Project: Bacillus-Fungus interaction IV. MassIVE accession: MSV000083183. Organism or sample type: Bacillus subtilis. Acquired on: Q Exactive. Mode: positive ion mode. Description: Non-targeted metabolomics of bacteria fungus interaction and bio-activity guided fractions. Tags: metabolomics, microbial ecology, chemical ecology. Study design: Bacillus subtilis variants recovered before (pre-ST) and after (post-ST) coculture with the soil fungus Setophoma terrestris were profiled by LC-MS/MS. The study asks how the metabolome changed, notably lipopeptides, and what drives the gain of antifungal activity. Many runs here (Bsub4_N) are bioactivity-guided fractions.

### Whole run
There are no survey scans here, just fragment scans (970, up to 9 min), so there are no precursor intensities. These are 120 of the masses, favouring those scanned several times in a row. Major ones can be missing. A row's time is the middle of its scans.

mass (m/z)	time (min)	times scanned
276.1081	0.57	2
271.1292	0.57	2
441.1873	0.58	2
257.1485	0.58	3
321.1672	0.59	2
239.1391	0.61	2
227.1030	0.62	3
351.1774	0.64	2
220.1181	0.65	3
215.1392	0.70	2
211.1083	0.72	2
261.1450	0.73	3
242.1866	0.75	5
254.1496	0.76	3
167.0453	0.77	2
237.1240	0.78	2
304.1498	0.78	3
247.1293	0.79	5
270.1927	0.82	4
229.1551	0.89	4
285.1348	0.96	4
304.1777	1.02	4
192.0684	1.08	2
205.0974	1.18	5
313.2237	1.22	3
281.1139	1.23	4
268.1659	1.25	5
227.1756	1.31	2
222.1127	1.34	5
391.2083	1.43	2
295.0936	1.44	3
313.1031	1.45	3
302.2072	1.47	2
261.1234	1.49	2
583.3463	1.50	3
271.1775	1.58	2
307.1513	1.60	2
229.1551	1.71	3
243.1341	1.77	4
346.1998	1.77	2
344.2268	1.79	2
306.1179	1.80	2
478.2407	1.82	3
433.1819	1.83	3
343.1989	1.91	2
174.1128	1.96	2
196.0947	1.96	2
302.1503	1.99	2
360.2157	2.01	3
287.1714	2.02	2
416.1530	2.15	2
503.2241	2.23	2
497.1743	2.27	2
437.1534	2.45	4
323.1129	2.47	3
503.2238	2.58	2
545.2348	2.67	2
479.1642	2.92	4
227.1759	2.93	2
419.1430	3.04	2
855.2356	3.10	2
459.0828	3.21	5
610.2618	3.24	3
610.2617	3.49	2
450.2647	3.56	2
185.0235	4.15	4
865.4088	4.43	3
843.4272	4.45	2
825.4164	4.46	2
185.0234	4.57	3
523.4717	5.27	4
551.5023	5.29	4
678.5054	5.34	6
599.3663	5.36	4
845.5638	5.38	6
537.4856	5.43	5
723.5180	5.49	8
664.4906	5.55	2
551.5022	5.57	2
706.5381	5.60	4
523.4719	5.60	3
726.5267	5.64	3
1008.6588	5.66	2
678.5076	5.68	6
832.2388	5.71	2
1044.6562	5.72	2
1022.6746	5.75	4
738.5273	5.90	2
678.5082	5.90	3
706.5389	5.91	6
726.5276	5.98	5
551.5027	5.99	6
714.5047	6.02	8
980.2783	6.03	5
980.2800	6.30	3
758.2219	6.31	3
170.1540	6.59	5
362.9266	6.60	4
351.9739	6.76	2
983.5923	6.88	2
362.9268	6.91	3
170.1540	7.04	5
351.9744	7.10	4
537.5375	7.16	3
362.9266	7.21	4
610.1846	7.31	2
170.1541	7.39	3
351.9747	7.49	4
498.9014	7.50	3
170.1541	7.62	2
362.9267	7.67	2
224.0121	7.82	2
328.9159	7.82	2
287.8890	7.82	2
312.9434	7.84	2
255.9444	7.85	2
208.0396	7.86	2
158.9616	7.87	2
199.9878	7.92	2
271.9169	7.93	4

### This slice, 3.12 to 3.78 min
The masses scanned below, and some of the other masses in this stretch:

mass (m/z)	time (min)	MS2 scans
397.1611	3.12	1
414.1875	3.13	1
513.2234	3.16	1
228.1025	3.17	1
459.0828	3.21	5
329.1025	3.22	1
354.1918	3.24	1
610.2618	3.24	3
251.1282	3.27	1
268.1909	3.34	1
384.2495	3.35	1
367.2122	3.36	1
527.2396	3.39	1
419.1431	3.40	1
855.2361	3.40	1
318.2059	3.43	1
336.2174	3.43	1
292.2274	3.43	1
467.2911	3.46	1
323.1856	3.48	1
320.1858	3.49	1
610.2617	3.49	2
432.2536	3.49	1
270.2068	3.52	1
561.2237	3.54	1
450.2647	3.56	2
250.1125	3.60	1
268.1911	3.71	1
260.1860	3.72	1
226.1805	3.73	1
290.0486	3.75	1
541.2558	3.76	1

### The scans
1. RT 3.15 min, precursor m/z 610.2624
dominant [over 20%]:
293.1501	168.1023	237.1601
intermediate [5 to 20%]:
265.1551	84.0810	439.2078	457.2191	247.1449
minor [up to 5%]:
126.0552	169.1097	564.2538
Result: Fragments with one fitting formula: 84.0810 C5H10N+. Candidate ion formulas, none certain: C28H40N3O12+, score 0.13.

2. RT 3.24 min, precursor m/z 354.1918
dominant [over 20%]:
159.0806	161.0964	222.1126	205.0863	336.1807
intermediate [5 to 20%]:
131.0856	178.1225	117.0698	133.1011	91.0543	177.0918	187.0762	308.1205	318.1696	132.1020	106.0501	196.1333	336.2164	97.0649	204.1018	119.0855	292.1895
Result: Likely formula C18H27NO6 ([M+H]+, ion C18H28NO6+). (p = 0.76).
Fragment ions:
91.0543: C7H7+
97.0649: C6H9O+
106.0501: C3H8NO3+
117.0698: C9H9+
119.0855: C9H11+
131.0856: C10H11+
132.1020: C6H14NO2+
133.1011: C10H13+
159.0806: C11H11O+
161.0964: C11H13O+
177.0918: C11H13O2+
178.1225: C11H16NO+
187.0762: C12H11O2+
196.1333: C11H18NO2+
204.1018: C12H14NO2+
205.0863: C12H13O3+
222.1126: C12H16NO3+
292.1895: C17H26NO3+ (CH2O3 lost)
318.1696: C18H24NO4+ (2 H2O lost)
336.1807: C18H26NO5+ (H2O lost)

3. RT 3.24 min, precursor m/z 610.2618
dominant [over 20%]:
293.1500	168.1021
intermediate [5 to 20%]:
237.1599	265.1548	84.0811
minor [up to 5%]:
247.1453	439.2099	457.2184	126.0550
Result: Fragments with one fitting formula: 84.0811 C5H10N+. Candidate ion formulas, none certain: C28H40N3O12+, score 0.11.

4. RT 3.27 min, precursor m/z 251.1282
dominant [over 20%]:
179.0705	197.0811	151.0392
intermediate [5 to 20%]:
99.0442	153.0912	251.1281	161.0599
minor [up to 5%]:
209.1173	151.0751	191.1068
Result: Likely formula C14H18O4 ([M+H]+, ion C14H19O4+). (p = 0.86).
Fragment ions:
99.0442: C5H7O2+
151.0392: C8H7O3+
151.0751: C9H11O2+
153.0912: C9H13O2+ (C5H6O2 lost)
161.0599: C10H9O2+ (C4H10O2 lost)
179.0705: C10H11O3+ (C4H8O lost)
197.0811: C10H13O4+ (C4H6 lost)
209.1173: C12H17O3+ (C2H2O lost)
251.1281: C14H19O4+ precursor

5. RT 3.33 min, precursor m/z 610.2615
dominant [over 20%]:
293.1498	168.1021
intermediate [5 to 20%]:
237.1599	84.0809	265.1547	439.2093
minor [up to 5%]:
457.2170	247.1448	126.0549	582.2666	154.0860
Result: Fragments with one fitting formula: 84.0809 C5H10N+. Candidate ion formulas, none certain: C28H40N3O12+, score 0.12.

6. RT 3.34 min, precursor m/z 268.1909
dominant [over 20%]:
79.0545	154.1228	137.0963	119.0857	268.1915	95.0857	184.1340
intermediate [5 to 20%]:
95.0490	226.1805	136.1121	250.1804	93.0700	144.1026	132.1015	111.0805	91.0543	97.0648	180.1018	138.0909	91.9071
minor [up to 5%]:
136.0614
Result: The ion is C15H26NO3+. (p = 1.00).
Fragment ions:
79.0545: C6H7+
91.0543: C7H7+
93.0700: C7H9+
95.0490: C6H7O+
95.0857: C7H11+
97.0648: C6H9O+
111.0805: C7H11O+
119.0857: C9H11+
132.1015: C6H14NO2+
136.1121: C9H14N+
137.0963: C9H13O+
138.0909: C8H12NO+
144.1026: C7H14NO2+
154.1228: C9H16NO+
180.1018: C10H14NO2+ (C5H12O lost)
184.1340: C10H18NO2+ (C5H8O lost)
226.1805: C13H24NO2+ (C2H2O lost)
250.1804: C15H24NO2+ (H2O lost)
268.1915: C15H26NO3+ precursor

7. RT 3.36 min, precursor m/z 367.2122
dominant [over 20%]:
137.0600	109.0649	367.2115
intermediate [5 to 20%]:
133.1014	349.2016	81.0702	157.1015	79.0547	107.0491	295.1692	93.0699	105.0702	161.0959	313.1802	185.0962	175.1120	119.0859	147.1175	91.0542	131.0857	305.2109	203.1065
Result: The ion is C20H31O6+. (p = 1.00).
Fragment ions:
79.0547: C6H7+
81.0702: C6H9+
91.0542: C7H7+
93.0699: C7H9+
105.0702: C8H9+
107.0491: C7H7O+
109.0649: C7H9O+
119.0859: C9H11+
131.0857: C10H11+
133.1014: C10H13+
137.0600: C8H9O2+
147.1175: C11H15+
157.1015: C12H13+
161.0959: C11H13O+
175.1120: C12H15O+
185.0962: C13H13O+
203.1065: C13H15O2+
295.1692: C20H23O2+
305.2109: C19H29O3+ (CH2O3 lost)
313.1802: C20H25O3+ (3 H2O lost)
349.2016: C20H29O5+ (H2O lost)
367.2115: C20H31O6+ precursor

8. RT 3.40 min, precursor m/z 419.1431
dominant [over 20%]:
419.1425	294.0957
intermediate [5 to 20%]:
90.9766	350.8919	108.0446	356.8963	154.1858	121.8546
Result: [M+Na]+ of C18H24N2O8; best candidate, uncertain: [C-]#[N+]C(C(=O)OCC(O)C(O)C(O)C(O)COC(=O)C([N+]#[C-])=C(C)C)=C(C)C. (p = 0.57).
Structure candidates for C18H24N2O8 [M+Na]+, most likely first:
[C-]#[N+]C(C(=O)OCC(O)C(O)C(O)C(O)COC(=O)C([N+]#[C-])=C(C)C)=C(C)C (0.57)
none of these (0.43)
Fragment ions:
108.0446: C6H6NO+
294.0957: C12H17NNaO6+
419.1425: C18H24N2NaO8+ precursor

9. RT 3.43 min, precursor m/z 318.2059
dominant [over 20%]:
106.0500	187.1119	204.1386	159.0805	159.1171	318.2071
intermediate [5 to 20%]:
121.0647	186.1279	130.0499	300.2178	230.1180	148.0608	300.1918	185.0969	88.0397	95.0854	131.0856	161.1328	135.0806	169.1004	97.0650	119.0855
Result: Ion formula probably C19H28NO3+. (p = 0.72).
Fragment ions:
88.0397: C3H6NO2+
95.0854: C7H11+
97.0650: C6H9O+
106.0500: C3H8NO3+
119.0855: C9H11+
121.0647: C8H9O+
130.0499: C5H8NO3+
131.0856: C10H11+
135.0806: C9H11O+
159.0805: C11H11O+
159.1171: C12H15+
161.1328: C12H17+
169.1004: C13H13+
185.0969: C13H13O+
186.1279: C13H16N+
187.1119: C13H15O+
204.1386: C13H18NO+
230.1180: C14H16NO2+ (C5H12O lost)
318.2071: C19H28NO3+ precursor

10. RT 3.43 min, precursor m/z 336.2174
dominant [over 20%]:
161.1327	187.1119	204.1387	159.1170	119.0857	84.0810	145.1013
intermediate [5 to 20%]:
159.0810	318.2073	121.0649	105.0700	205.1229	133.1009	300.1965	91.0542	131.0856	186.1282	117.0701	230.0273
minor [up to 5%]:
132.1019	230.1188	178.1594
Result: The ion is C19H30NO4+. (p = 0.99).
Fragment ions:
84.0810: C5H10N+
91.0542: C7H7+
105.0700: C8H9+
117.0701: C9H9+
119.0857: C9H11+
121.0649: C8H9O+
131.0856: C10H11+
132.1019: C6H14NO2+
133.1009: C10H13+
145.1013: C11H13+
159.0810: C11H11O+
159.1170: C12H15+
161.1327: C12H17+
178.1594: C12H20N+
186.1282: C13H16N+
187.1119: C13H15O+
204.1387: C13H18NO+
205.1229: C13H17O2+
300.1965: C19H26NO2+ (2 H2O lost)
318.2073: C19H28NO3+ (H2O lost)

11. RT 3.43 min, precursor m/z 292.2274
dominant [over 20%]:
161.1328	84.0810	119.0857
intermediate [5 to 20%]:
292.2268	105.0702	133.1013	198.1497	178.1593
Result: The ion is C18H30NO2+. (p = 0.99).
Fragment ions:
84.0810: C5H10N+
105.0702: C8H9+
119.0857: C9H11+
133.1013: C10H13+
161.1328: C12H17+
178.1593: C12H20N+
198.1497: C11H20NO2+ (C7H10 lost)
292.2268: C18H30NO2+ precursor

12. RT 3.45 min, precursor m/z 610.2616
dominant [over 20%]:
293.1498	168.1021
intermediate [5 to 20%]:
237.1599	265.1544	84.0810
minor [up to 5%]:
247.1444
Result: Fragments with one fitting formula: 84.0810 C5H10N+. Candidate ion formulas, none certain: C28H40N3O12+, score 0.15.

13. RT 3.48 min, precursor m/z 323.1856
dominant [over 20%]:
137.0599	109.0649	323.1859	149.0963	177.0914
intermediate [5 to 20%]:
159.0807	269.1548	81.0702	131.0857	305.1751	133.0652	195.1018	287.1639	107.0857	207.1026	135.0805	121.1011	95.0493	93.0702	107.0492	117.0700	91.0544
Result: The ion is C18H27O5+. (p = 0.99).
Fragment ions:
81.0702: C6H9+
91.0544: C7H7+
93.0702: C7H9+
95.0493: C6H7O+
107.0492: C7H7O+
107.0857: C8H11+
109.0649: C7H9O+
117.0700: C9H9+
121.1011: C9H13+
131.0857: C10H11+
133.0652: C9H9O+
135.0805: C9H11O+
137.0599: C8H9O2+
149.0963: C10H13O+
159.0807: C11H11O+
177.0914: C11H13O2+
195.1018: C11H15O3+
207.1026: C12H15O3+
269.1548: C18H21O2+ (3 H2O lost)
287.1639: C18H23O3+ (2 H2O lost)
305.1751: C18H25O4+ (H2O lost)
323.1859: C18H27O5+ precursor

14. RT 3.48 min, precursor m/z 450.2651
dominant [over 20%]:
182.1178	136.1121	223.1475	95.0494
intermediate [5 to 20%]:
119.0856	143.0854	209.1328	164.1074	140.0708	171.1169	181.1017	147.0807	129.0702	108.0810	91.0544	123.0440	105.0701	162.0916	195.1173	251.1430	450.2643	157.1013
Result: The ion is C28H36NO4+. (p = 0.97).
Fragment ions:
91.0544: C7H7+
95.0494: C6H7O+
105.0701: C8H9+
108.0810: C7H10N+
119.0856: C9H11+
123.0440: C7H7O2+
129.0702: C10H9+
136.1121: C9H14N+
140.0708: C7H10NO2+
143.0854: C11H11+
147.0807: C10H11O+
157.1013: C12H13+
162.0916: C10H12NO+
164.1074: C10H14NO+
171.1169: C13H15+
181.1017: C14H13+
182.1178: C10H16NO2+
195.1173: C15H15+
209.1328: C16H17+
223.1475: C17H19+
251.1430: C18H19O+
450.2643: C28H36NO4+ precursor

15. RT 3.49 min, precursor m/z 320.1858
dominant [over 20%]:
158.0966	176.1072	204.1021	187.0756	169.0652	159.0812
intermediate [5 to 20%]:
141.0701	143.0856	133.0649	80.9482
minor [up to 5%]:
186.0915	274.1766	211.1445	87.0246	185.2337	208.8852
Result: The ion is C18H26NO4+. (p = 1.00). Likely class: Carboxylic acids and derivatives.
Fragment ions:
133.0649: C9H9O+
141.0701: C11H9+
143.0856: C11H11+
158.0966: C11H12N+
159.0812: C11H11O+
169.0652: C12H9O+
176.1072: C11H14NO+
186.0915: C12H12NO+
187.0756: C12H11O2+
204.1021: C12H14NO2+

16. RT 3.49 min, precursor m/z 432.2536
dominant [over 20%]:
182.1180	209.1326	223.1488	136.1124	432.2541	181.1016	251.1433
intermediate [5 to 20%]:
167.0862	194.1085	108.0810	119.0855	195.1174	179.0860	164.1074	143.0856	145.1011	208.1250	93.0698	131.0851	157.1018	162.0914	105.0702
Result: The ion is C28H34NO3+. Another ion of the same compound would help confirm this. (p = 0.94).
Fragment ions:
93.0698: C7H9+
105.0702: C8H9+
108.0810: C7H10N+
119.0855: C9H11+
131.0851: C10H11+
136.1124: C9H14N+
143.0856: C11H11+
145.1011: C11H13+
157.1018: C12H13+
162.0914: C10H12NO+
164.1074: C10H14NO+
167.0862: C13H11+
179.0860: C14H11+
181.1016: C14H13+
182.1180: C10H16NO2+
194.1085: C15H14+•
195.1174: C15H15+
209.1326: C16H17+
223.1488: C17H19+
251.1433: C18H19O+
432.2541: C28H34NO3+ precursor

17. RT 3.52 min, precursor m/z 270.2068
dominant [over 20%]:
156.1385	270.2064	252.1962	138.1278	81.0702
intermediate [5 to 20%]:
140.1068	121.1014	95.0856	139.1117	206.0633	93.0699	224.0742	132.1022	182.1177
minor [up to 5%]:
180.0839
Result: Likely formula C15H27NO3 ([M+H]+, ion C15H28NO3+). (p = 0.85).
Fragment ions:
81.0702: C6H9+
93.0699: C7H9+
95.0856: C7H11+
121.1014: C9H13+
132.1022: C6H14NO2+
138.1278: C9H16N+
139.1117: C9H15O+
140.1068: C8H14NO+
156.1385: C9H18NO+
182.1177: C10H16NO2+ (C5H12O lost)
252.1962: C15H26NO2+ (H2O lost)
270.2064: C15H28NO3+ precursor

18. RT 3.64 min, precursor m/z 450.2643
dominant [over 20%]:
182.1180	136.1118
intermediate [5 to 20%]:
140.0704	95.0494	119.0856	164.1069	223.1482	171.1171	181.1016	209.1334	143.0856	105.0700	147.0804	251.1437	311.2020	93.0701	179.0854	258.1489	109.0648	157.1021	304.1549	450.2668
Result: The ion is C28H36NO4+. (p = 0.97).
Fragment ions:
93.0701: C7H9+
95.0494: C6H7O+
105.0700: C8H9+
109.0648: C7H9O+
119.0856: C9H11+
136.1118: C9H14N+
140.0704: C7H10NO2+
143.0856: C11H11+
147.0804: C10H11O+
157.1021: C12H13+
164.1069: C10H14NO+
171.1171: C13H15+
179.0854: C14H11+
181.1016: C14H13+
182.1180: C10H16NO2+
209.1334: C16H17+
223.1482: C17H19+
251.1437: C18H19O+
258.1489: C16H20NO2+
304.1549: C17H22NO4+
311.2020: C21H27O2+
450.2668: C28H36NO4+ precursor

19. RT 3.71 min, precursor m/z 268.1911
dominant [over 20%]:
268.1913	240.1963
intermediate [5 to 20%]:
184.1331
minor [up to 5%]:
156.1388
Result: The ion is C15H26NO3+. (p = 1.00).
Fragment ions:
184.1331: C10H18NO2+ (C5H8O lost)
240.1963: C14H26NO2+ (CO lost)
268.1913: C15H26NO3+ precursor

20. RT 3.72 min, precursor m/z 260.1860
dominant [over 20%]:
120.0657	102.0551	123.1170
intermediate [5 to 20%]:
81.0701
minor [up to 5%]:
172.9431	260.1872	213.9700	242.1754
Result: The ion is C13H26NO4+. (p = 1.00). Likely class: Carboxylic acids and derivatives.
Fragment ions:
81.0701: C6H9+
102.0551: C4H8NO2+
120.0657: C4H10NO3+
123.1170: C9H15+
260.1872: C13H26NO4+ precursor

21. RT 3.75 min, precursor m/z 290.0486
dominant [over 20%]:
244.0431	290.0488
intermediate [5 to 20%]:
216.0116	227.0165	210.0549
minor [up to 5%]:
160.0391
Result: Likely formula C14H11NO4S ([M+H]+, ion C14H12NO4S+). (p = 0.87).
Fragment ions:
210.0549: C13H8NO2+ (CH4O2S lost)
216.0116: C11H6NO2S+ (C3H6O2 lost)
227.0165: C13H7O2S+ (CH5NO2 lost)
244.0431: C13H10NO2S+ (CH2O2 lost)
290.0488: C14H12NO4S+ precursor

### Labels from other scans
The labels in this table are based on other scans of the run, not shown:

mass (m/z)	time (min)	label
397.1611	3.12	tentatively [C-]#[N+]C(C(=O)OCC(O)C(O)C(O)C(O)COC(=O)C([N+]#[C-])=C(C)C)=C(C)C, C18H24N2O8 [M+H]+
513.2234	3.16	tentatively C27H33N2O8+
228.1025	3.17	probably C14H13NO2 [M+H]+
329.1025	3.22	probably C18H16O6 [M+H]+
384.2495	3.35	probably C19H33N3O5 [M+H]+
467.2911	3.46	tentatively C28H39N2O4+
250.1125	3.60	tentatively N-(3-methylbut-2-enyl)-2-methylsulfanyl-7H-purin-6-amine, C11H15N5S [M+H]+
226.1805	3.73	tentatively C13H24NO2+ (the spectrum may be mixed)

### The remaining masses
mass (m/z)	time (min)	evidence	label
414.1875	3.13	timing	probably [M+NH4]+ of the molecule that gives 397.1611 (C18H24N2O8)
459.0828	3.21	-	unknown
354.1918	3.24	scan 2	probably C18H27NO6 [M+H]+
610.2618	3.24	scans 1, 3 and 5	unknown
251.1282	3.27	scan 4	probably C14H18O4 [M+H]+
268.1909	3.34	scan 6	C15H26NO3+
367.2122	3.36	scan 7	C20H31O6+
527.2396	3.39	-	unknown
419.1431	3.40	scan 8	tentatively [C-]#[N+]C(C(=O)OCC(O)C(O)C(O)C(O)COC(=O)C([N+]#[C-])=C(C)C)=C(C)C, C18H24N2O8 [M+Na]+
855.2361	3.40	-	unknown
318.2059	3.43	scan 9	tentatively C19H28NO3+
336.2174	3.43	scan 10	C19H30NO4+
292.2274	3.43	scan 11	C18H30NO2+
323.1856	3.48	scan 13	C18H27O5+
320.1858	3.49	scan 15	C18H26NO4+
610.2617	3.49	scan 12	unknown
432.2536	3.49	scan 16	probably C28H34NO3+
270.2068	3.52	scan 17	probably C15H27NO3 [M+H]+
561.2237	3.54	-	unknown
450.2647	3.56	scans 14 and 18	C28H36NO4+
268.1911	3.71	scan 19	C15H26NO3+
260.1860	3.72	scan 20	C13H26NO4+
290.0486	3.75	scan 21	probably C14H11NO4S [M+H]+
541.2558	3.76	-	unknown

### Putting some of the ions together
- At 3.12 min, 2 masses probably come from one molecule, tentatively [C-]#[N+]C(C(=O)OCC(O)C(O)C(O)C(O)COC(=O)C([N+]#[C-])=C(C)C)=C(C)C (C18H24N2O8): 397.1611 [M+H]+ and 414.1875 [M+NH4]+.